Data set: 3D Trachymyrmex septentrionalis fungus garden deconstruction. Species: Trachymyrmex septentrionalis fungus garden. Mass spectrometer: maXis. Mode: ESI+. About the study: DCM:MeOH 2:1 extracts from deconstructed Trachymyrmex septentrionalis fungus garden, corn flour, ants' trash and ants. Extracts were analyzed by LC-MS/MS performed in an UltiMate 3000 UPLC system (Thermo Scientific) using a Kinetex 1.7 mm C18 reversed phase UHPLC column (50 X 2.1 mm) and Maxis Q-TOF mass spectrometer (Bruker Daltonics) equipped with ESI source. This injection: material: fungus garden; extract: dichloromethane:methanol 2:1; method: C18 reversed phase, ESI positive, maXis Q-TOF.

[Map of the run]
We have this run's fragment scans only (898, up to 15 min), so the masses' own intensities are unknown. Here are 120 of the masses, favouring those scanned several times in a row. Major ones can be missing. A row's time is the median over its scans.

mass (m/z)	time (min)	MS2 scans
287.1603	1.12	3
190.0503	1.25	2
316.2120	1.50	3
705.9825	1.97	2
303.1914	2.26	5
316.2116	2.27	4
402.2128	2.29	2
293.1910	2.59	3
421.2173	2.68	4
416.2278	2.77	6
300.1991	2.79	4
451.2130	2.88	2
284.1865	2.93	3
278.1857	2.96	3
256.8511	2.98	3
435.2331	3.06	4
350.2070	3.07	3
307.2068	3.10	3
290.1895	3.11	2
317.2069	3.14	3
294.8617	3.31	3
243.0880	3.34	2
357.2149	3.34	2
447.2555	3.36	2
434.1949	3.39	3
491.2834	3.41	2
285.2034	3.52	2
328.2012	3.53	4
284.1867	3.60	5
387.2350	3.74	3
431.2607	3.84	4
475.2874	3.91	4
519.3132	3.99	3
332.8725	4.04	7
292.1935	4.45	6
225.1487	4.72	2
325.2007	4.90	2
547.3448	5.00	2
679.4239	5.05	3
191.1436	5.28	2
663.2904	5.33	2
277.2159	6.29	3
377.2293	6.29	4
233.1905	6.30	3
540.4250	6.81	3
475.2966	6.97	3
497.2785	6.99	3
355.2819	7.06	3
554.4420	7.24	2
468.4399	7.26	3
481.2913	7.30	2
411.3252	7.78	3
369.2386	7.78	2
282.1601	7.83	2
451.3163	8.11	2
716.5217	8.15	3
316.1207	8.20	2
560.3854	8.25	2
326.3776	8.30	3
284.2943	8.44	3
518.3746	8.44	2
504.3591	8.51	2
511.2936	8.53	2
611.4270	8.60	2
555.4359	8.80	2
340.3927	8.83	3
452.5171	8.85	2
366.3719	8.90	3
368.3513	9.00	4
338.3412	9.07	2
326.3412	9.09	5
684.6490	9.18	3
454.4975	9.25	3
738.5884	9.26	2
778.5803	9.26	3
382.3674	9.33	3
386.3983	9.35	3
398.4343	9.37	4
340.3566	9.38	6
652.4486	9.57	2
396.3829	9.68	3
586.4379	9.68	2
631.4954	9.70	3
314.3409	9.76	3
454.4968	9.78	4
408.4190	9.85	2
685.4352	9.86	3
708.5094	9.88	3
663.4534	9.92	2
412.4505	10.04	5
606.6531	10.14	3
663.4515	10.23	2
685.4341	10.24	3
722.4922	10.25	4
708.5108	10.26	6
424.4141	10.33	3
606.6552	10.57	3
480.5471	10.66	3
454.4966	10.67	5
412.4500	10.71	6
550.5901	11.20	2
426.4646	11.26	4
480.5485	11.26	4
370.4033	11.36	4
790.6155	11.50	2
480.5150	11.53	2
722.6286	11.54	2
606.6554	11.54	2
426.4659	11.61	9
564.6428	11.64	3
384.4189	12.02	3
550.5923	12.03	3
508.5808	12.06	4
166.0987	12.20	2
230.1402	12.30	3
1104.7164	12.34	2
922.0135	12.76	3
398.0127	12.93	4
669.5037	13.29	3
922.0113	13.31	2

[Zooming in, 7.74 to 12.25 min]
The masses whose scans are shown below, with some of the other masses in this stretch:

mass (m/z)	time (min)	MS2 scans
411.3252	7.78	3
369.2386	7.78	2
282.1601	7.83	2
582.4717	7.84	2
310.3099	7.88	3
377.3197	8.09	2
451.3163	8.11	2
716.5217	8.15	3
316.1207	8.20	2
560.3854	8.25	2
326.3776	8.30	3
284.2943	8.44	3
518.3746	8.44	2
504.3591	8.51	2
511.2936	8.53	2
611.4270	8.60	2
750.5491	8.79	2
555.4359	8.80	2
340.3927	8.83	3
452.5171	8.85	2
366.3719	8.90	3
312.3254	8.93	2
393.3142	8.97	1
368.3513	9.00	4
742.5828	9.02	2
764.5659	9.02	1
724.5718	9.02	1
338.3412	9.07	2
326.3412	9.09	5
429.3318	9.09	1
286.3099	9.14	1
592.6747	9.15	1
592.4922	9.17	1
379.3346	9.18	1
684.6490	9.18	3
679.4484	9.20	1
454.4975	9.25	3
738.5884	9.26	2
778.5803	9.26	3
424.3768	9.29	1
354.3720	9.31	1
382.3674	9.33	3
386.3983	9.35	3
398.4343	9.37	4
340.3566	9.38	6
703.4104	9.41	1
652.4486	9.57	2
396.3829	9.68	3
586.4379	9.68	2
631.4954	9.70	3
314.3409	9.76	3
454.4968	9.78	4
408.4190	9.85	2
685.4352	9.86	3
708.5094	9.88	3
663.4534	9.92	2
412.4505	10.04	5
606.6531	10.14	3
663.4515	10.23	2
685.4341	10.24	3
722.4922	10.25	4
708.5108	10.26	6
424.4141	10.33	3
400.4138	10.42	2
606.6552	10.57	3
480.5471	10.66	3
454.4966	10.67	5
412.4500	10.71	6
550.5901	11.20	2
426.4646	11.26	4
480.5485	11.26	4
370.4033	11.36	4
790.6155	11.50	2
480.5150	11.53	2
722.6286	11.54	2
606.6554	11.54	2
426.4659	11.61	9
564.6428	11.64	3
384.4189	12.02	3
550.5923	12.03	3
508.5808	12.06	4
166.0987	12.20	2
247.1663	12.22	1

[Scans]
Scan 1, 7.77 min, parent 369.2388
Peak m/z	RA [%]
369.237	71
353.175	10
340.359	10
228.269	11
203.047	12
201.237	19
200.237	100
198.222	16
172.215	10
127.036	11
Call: Composition C22H34NaO3+; not identified further. This ion alone may not settle the call.

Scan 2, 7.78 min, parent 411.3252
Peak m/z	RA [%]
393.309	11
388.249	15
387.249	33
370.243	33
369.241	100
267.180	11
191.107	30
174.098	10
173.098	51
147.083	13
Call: Ion formula probably C28H43O2+. A better scan would help confirm this. Much of the strong signal is not assigned to this ion.

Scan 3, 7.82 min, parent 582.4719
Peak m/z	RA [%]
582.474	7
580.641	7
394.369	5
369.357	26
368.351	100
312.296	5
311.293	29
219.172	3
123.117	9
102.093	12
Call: Ion formula probably C34H64NO6+. A better scan would help confirm this. Confidence 0.81.
Peak formulas, by exact mass:
123.117: C9H15+
368.351: C23H46NO2+
394.369: C25H48NO2+
582.474: C34H64NO6+ (precursor)

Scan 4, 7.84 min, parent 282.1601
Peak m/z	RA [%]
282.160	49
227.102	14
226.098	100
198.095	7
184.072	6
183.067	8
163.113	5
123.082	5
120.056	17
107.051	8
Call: C17H20N3O+; most likely C17H19N3O as [M+H]+. No structure assigned. A better scan would help confirm this. Confidence 0.89.
Peak formulas, by exact mass:
120.056: C6H6N3+
163.113: C11H15O+
226.098: C13H12N3O+
282.160: C17H20N3O+ (precursor)

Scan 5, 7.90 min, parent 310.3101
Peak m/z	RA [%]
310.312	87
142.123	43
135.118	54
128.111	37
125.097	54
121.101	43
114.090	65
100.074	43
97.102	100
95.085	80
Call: Likely the lipid FA 20:1 amide (C20H39NO, [M+H]+).

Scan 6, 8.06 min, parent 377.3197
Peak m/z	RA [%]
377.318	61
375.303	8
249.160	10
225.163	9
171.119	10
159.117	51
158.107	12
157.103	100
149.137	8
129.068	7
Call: Low-mass fragments fit 159.117 C12H15+.

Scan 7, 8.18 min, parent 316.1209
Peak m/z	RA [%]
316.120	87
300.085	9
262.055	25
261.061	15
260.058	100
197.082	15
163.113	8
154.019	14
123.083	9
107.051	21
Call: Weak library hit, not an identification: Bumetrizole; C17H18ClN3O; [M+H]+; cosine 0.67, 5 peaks. Low-mass fragments fit 163.113 C11H15O+.

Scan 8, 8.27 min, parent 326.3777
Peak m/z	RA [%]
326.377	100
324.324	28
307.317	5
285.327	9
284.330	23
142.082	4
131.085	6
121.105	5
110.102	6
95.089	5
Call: Ion formula probably C22H48N+.

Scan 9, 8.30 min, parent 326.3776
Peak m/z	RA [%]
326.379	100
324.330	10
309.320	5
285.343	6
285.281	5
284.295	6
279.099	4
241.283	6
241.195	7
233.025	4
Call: Ion formula probably C22H48N+. A better scan would help confirm this.

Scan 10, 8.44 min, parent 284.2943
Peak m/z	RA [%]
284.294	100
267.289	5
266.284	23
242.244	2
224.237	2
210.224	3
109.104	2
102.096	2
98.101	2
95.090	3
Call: C18H38NO+; most likely C18H37NO as [M+H]+. No structure assigned. A better scan would help confirm this. Confidence 0.83.
Peak formulas, by exact mass:
266.284: C18H36N+
284.294: C18H38NO+ (precursor)

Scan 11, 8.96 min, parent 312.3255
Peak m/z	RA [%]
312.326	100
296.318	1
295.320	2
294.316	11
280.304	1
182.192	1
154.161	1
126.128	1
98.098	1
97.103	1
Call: C20H42NO+; most likely C20H41NO as [M+H]+. No structure assigned. Confidence 0.88.
Peak formulas, by exact mass:
98.098: C6H12N+
126.128: C8H16N+
182.192: C12H24N+
294.316: C20H40N+
312.326: C20H42NO+ (precursor)

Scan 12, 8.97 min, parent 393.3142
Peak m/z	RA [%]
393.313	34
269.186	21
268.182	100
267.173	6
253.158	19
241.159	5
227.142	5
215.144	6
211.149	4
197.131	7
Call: Ion formula probably C28H41O+. A better scan would help confirm this. Confidence 0.85.
Ranked candidates for C28H40O [M+H]+:
Ergosta-4,6,8(14),22-tetraen-3-one, CC(C)C(C)C=CC(C)C1CCC2=C3C=CC4=CC(=O)CCC4(C)C3CCC21C, p=0.17
CC(C)C(C)C=CC(C)C1CCC2C3C=CC4=CC(=O)CCC4(C)C3=CCC12C, p=0.09
24-methylenecholesta-4,6,8(14)-trien-3-one, C=C(CCC(C)C1CCC2=C3C=CC4=CC(=O)CCC4(C)C3CCC21C)C(C)C, p=0.04
something else, p=0.70
Peak formulas, by exact mass:
211.149: C16H19+
215.144: C15H19O+
241.159: C17H21O+
253.158: C18H21O+
268.182: C19H24O+•
393.313: C28H41O+ (precursor)

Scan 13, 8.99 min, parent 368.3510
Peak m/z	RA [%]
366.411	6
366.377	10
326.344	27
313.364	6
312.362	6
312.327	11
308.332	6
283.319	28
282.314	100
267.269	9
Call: Composition C23H46NO2+; not identified further. A better scan would help confirm this.

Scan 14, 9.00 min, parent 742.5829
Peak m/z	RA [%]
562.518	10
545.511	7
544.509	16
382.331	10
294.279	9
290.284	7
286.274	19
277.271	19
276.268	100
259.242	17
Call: Lipid HexCer 36:2;O3 (C42H79NO9, [M+H]+); chains and positions are not fixed. Confidence 0.96.
Peak formulas, by exact mass:
259.242: C19H31+
276.268: C19H34N+
286.274: C17H36NO2+
290.284: C20H36N+
294.279: C19H36NO+
382.331: C23H44NO3+
544.509: C36H66NO2+
562.518: C36H68NO3+

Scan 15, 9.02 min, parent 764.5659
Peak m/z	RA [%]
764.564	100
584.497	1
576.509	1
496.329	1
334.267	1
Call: Comes out with scan 14, and the two masses fit one molecule, C42H79NO9, as [M+H]+ there and [M+Na]+ here. A weak lead: HexCer 36:2;O3, C42H79NO9, [M+Na]+. Confidence 0.67.
Peak formulas, by exact mass:
334.267: C25H34+•
764.564: C42H79NNaO9+ (precursor)

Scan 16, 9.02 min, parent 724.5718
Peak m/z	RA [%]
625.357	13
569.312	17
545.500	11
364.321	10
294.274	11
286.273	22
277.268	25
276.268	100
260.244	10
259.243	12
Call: Appears at about the same time as scan 14, and the two masses fit one molecule, C42H79NO9, as [M+H]+ there and [M+H-H2O]+ here. The ion is then C42H78NO8+.
Peak formulas, by exact mass:
259.243: C19H31+
276.268: C19H34N+
364.321: C23H42NO2+

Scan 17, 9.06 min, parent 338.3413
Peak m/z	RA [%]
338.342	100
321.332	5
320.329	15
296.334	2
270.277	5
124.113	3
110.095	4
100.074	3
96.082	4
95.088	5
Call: Composition C22H44NO+; not identified further. A better scan would help confirm this.

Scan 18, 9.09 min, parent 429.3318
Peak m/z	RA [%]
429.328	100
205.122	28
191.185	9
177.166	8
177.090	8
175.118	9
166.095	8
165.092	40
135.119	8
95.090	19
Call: Unknown.

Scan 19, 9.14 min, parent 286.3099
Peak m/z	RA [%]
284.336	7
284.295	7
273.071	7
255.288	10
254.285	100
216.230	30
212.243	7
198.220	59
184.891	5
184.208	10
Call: C18H40NO+; most likely C18H39NO as [M+H]+. No structure assigned. A better scan would help confirm this. Confidence 0.91.
Peak formulas, by exact mass:
184.208: C12H26N+
254.285: C17H36N+

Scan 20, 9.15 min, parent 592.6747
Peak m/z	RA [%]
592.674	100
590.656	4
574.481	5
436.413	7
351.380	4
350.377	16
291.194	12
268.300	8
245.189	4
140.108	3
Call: Composition C41H86N+; not identified further. A better scan would help confirm this.

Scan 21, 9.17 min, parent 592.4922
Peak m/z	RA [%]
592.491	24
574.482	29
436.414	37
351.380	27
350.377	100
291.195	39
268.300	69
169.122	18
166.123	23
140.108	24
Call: C36H66NO5+; most likely C36H65NO5 as [M+H]+. No structure assigned. Confidence 0.93.
Peak formulas, by exact mass:
140.108: C8H14NO+
166.123: C10H16NO+
169.122: C10H17O2+
268.300: C18H38N+
291.195: C18H27O3+
436.414: C28H54NO2+
574.482: C36H64NO4+
592.491: C36H66NO5+ (precursor)

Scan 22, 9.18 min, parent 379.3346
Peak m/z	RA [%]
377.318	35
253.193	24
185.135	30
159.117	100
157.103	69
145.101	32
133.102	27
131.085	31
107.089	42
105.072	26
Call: Composition C28H43+; not identified further. A better scan would help confirm this.

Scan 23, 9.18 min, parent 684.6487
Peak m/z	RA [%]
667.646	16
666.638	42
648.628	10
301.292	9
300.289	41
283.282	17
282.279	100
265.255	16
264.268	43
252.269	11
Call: A weak lead: Cer 42:0;O4, C42H85NO5, [M+H]+. Confidence 0.53.
Peak formulas, by exact mass:
252.269: C17H34N+
264.268: C18H34N+
282.279: C18H36NO+
300.289: C18H38NO2+
648.628: C42H82NO3+
666.638: C42H84NO4+

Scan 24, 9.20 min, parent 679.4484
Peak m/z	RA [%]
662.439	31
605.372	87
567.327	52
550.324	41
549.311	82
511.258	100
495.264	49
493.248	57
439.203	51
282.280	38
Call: Not annotated.

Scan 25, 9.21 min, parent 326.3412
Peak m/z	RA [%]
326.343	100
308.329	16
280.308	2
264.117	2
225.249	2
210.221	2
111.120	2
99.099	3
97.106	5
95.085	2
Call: Composition C21H44NO+; not identified further.

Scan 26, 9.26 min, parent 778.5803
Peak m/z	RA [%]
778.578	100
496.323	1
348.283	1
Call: Likely the lipid HexCer 37:2;O3 (C43H81NO9, [M+Na]+). Confidence 0.73.
Peak formulas, by exact mass:
348.283: C26H36+•
496.323: C25H47NNaO7+
778.578: C43H81NNaO9+ (precursor)

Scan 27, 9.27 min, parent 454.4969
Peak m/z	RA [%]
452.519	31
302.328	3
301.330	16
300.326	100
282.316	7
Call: Ion formula probably C30H64NO+. Confidence 0.81.
Peak formulas, by exact mass:
282.316: C19H40N+
300.326: C19H42NO+

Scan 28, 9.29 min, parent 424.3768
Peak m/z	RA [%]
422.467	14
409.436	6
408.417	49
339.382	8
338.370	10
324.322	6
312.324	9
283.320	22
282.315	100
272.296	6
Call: Ion formula probably C26H50NO3+. A better scan would help confirm this. Confidence 0.82.
Ranked candidates for C26H49NO3 [M+H]+:
Semiplenamide D, CCCCCCCCCCCCCCCCCC=C(C)C(=O)NC(C)COC(C)=O, p=0.04
2-(docos-13-enoylamino)ethyl acetate, CCCCCCCCC=CCCCCCCCCCCCC(=O)NCCOC(C)=O, p=0.04
[6-[[(Z)-octadec-9-enyl]amino]-6-oxohexyl] acetate, CCCCCCCCC=CCCCCCCCCNC(=O)CCCCCOC(C)=O, p=0.03
something else, p=0.89
Peak formulas, by exact mass:
272.296: C17H38NO+
282.315: C19H40N+

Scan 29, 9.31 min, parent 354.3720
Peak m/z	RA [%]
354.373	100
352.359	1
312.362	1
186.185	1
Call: C23H48NO+; most likely C23H47NO as [M+H]+. No structure assigned. Confidence 0.84.
Ranked candidates for C23H47NO [M+H]+:
N-icosyl-N-methylacetamide, CCCCCCCCCCCCCCCCCCCCN(C)C(C)=O, p=0.07
CCCCCCCCCCCCCCCCCCCCCNC(C)=O (in silico), p=0.06
something else, p=0.87
Peak formulas, by exact mass:
186.185: C11H24NO+
312.362: C21H46N+
354.373: C23H48NO+ (precursor)

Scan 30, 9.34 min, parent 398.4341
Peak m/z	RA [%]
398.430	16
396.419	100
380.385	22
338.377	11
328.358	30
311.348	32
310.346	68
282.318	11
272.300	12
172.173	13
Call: Ion formula probably C26H56NO+.

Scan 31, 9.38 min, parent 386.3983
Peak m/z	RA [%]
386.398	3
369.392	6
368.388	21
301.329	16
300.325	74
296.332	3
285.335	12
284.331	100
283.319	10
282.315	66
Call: C24H52NO2+; most likely C24H51NO2 as [M+H]+. No structure assigned. Confidence 0.72.
Peak formulas, by exact mass:
282.315: C19H40N+
284.331: C19H42N+
300.325: C19H42NO+
368.388: C24H50NO+
386.398: C24H52NO2+ (precursor)

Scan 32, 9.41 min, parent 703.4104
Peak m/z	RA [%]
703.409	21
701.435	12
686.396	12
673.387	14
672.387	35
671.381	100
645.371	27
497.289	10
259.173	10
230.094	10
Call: Not annotated.

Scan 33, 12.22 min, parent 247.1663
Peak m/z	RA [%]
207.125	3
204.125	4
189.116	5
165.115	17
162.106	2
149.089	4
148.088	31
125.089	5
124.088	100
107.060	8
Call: Composition C12H19N6+; not identified further. This ion alone may not settle the call. Confidence 0.96.
Peak formulas, by exact mass:
107.060: C6H7N2+
124.088: C6H10N3+
148.088: C8H10N3+

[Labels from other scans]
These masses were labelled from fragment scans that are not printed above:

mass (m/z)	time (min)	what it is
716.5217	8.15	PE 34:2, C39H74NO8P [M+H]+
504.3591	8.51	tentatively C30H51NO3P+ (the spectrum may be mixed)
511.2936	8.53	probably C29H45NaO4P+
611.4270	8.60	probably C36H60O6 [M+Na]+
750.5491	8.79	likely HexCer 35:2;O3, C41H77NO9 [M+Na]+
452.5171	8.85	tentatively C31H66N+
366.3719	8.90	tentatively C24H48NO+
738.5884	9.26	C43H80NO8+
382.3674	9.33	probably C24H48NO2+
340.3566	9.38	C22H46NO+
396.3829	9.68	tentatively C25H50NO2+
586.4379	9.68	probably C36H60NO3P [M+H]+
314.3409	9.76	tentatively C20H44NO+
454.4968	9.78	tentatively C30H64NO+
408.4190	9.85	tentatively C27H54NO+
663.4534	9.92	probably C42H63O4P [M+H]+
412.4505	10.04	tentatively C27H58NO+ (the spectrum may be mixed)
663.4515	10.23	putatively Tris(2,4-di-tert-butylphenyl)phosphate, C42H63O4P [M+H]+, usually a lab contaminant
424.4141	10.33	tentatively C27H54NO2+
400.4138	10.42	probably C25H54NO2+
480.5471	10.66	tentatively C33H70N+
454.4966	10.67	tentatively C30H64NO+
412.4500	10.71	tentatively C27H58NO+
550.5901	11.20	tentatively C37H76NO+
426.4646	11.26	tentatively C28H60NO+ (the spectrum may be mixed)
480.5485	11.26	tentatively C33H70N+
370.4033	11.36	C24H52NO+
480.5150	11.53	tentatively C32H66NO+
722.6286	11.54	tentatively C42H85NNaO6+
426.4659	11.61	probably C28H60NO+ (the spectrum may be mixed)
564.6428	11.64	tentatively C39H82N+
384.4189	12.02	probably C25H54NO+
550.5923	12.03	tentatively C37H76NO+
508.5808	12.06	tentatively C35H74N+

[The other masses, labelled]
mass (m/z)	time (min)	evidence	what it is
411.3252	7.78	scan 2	tentatively C28H43O2+ (the spectrum may be mixed)
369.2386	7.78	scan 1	probably C22H34NaO3+
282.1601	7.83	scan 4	probably C17H19N3O [M+H]+
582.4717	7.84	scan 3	tentatively C34H64NO6+
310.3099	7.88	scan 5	likely FA 20:1 amide, C20H39NO [M+H]+
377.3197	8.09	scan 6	not assigned
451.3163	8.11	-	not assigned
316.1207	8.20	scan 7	not assigned
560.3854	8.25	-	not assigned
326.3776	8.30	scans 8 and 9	tentatively C22H48N+
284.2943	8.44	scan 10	probably C18H37NO [M+H]+
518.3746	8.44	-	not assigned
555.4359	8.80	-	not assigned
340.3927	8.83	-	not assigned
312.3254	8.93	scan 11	probably C20H41NO [M+H]+
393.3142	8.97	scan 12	tentatively C28H41O+
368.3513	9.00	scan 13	probably C23H46NO2+
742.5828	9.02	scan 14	HexCer 36:2;O3, C42H79NO9 [M+H]+
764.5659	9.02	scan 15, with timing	probably [M+Na]+ of the molecule that gives 742.5828 (HexCer 36:2;O3)
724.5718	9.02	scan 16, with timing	probably [M+H-H2O]+ of the molecule that gives 742.5828 (HexCer 36:2;O3)
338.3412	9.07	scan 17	probably C22H44NO+
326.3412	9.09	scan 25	probably C21H44NO+
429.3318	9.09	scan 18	not assigned
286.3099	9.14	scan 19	probably C18H39NO [M+H]+
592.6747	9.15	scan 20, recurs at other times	probably C41H86N+ (perhaps background, or a peak's tail)
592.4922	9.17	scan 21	probably C36H65NO5 [M+H]+
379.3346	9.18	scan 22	probably C28H43+
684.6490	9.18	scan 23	tentatively Cer 42:0;O4, C42H85NO5 [M+H]+
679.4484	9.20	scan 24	not assigned
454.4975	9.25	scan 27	tentatively C30H64NO+
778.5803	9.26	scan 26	likely HexCer 37:2;O3, C43H81NO9 [M+Na]+
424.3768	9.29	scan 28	tentatively C26H50NO3+
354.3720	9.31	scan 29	probably C23H47NO [M+H]+
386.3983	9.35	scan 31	probably C24H51NO2 [M+H]+
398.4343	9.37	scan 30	tentatively C26H56NO+
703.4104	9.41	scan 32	not assigned
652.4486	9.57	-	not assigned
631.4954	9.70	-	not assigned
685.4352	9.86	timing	probably [M+Na]+ of the molecule that gives 663.4534 (C42H63O4P)
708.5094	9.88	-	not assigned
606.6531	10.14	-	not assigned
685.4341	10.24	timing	probably [M+Na]+ of the molecule that gives 663.4515 (putatively Tris(2,4-di-tert-butylphenyl)phosphate), usually a lab contaminant
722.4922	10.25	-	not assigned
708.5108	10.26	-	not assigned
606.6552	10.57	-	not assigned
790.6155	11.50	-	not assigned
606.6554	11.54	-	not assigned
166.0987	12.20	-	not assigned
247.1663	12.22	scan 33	probably C12H19N6+

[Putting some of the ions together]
- At 9.02 min, 3 masses probably come from one molecule, HexCer 36:2;O3 (C42H79NO9): 742.5828 [M+H]+, 764.5659 [M+Na]+ and 724.5718 [M+H-H2O]+.
- At 9.92 min, 2 masses probably come from one molecule, C42H63O4P: 663.4534 [M+H]+ and 685.4352 [M+Na]+.
- At 10.23 min, 2 masses probably come from one molecule, putatively Tris(2,4-di-tert-butylphenyl)phosphate (C42H63O4P), usually a lab contaminant: 663.4515 [M+H]+ and 685.4341 [M+Na]+.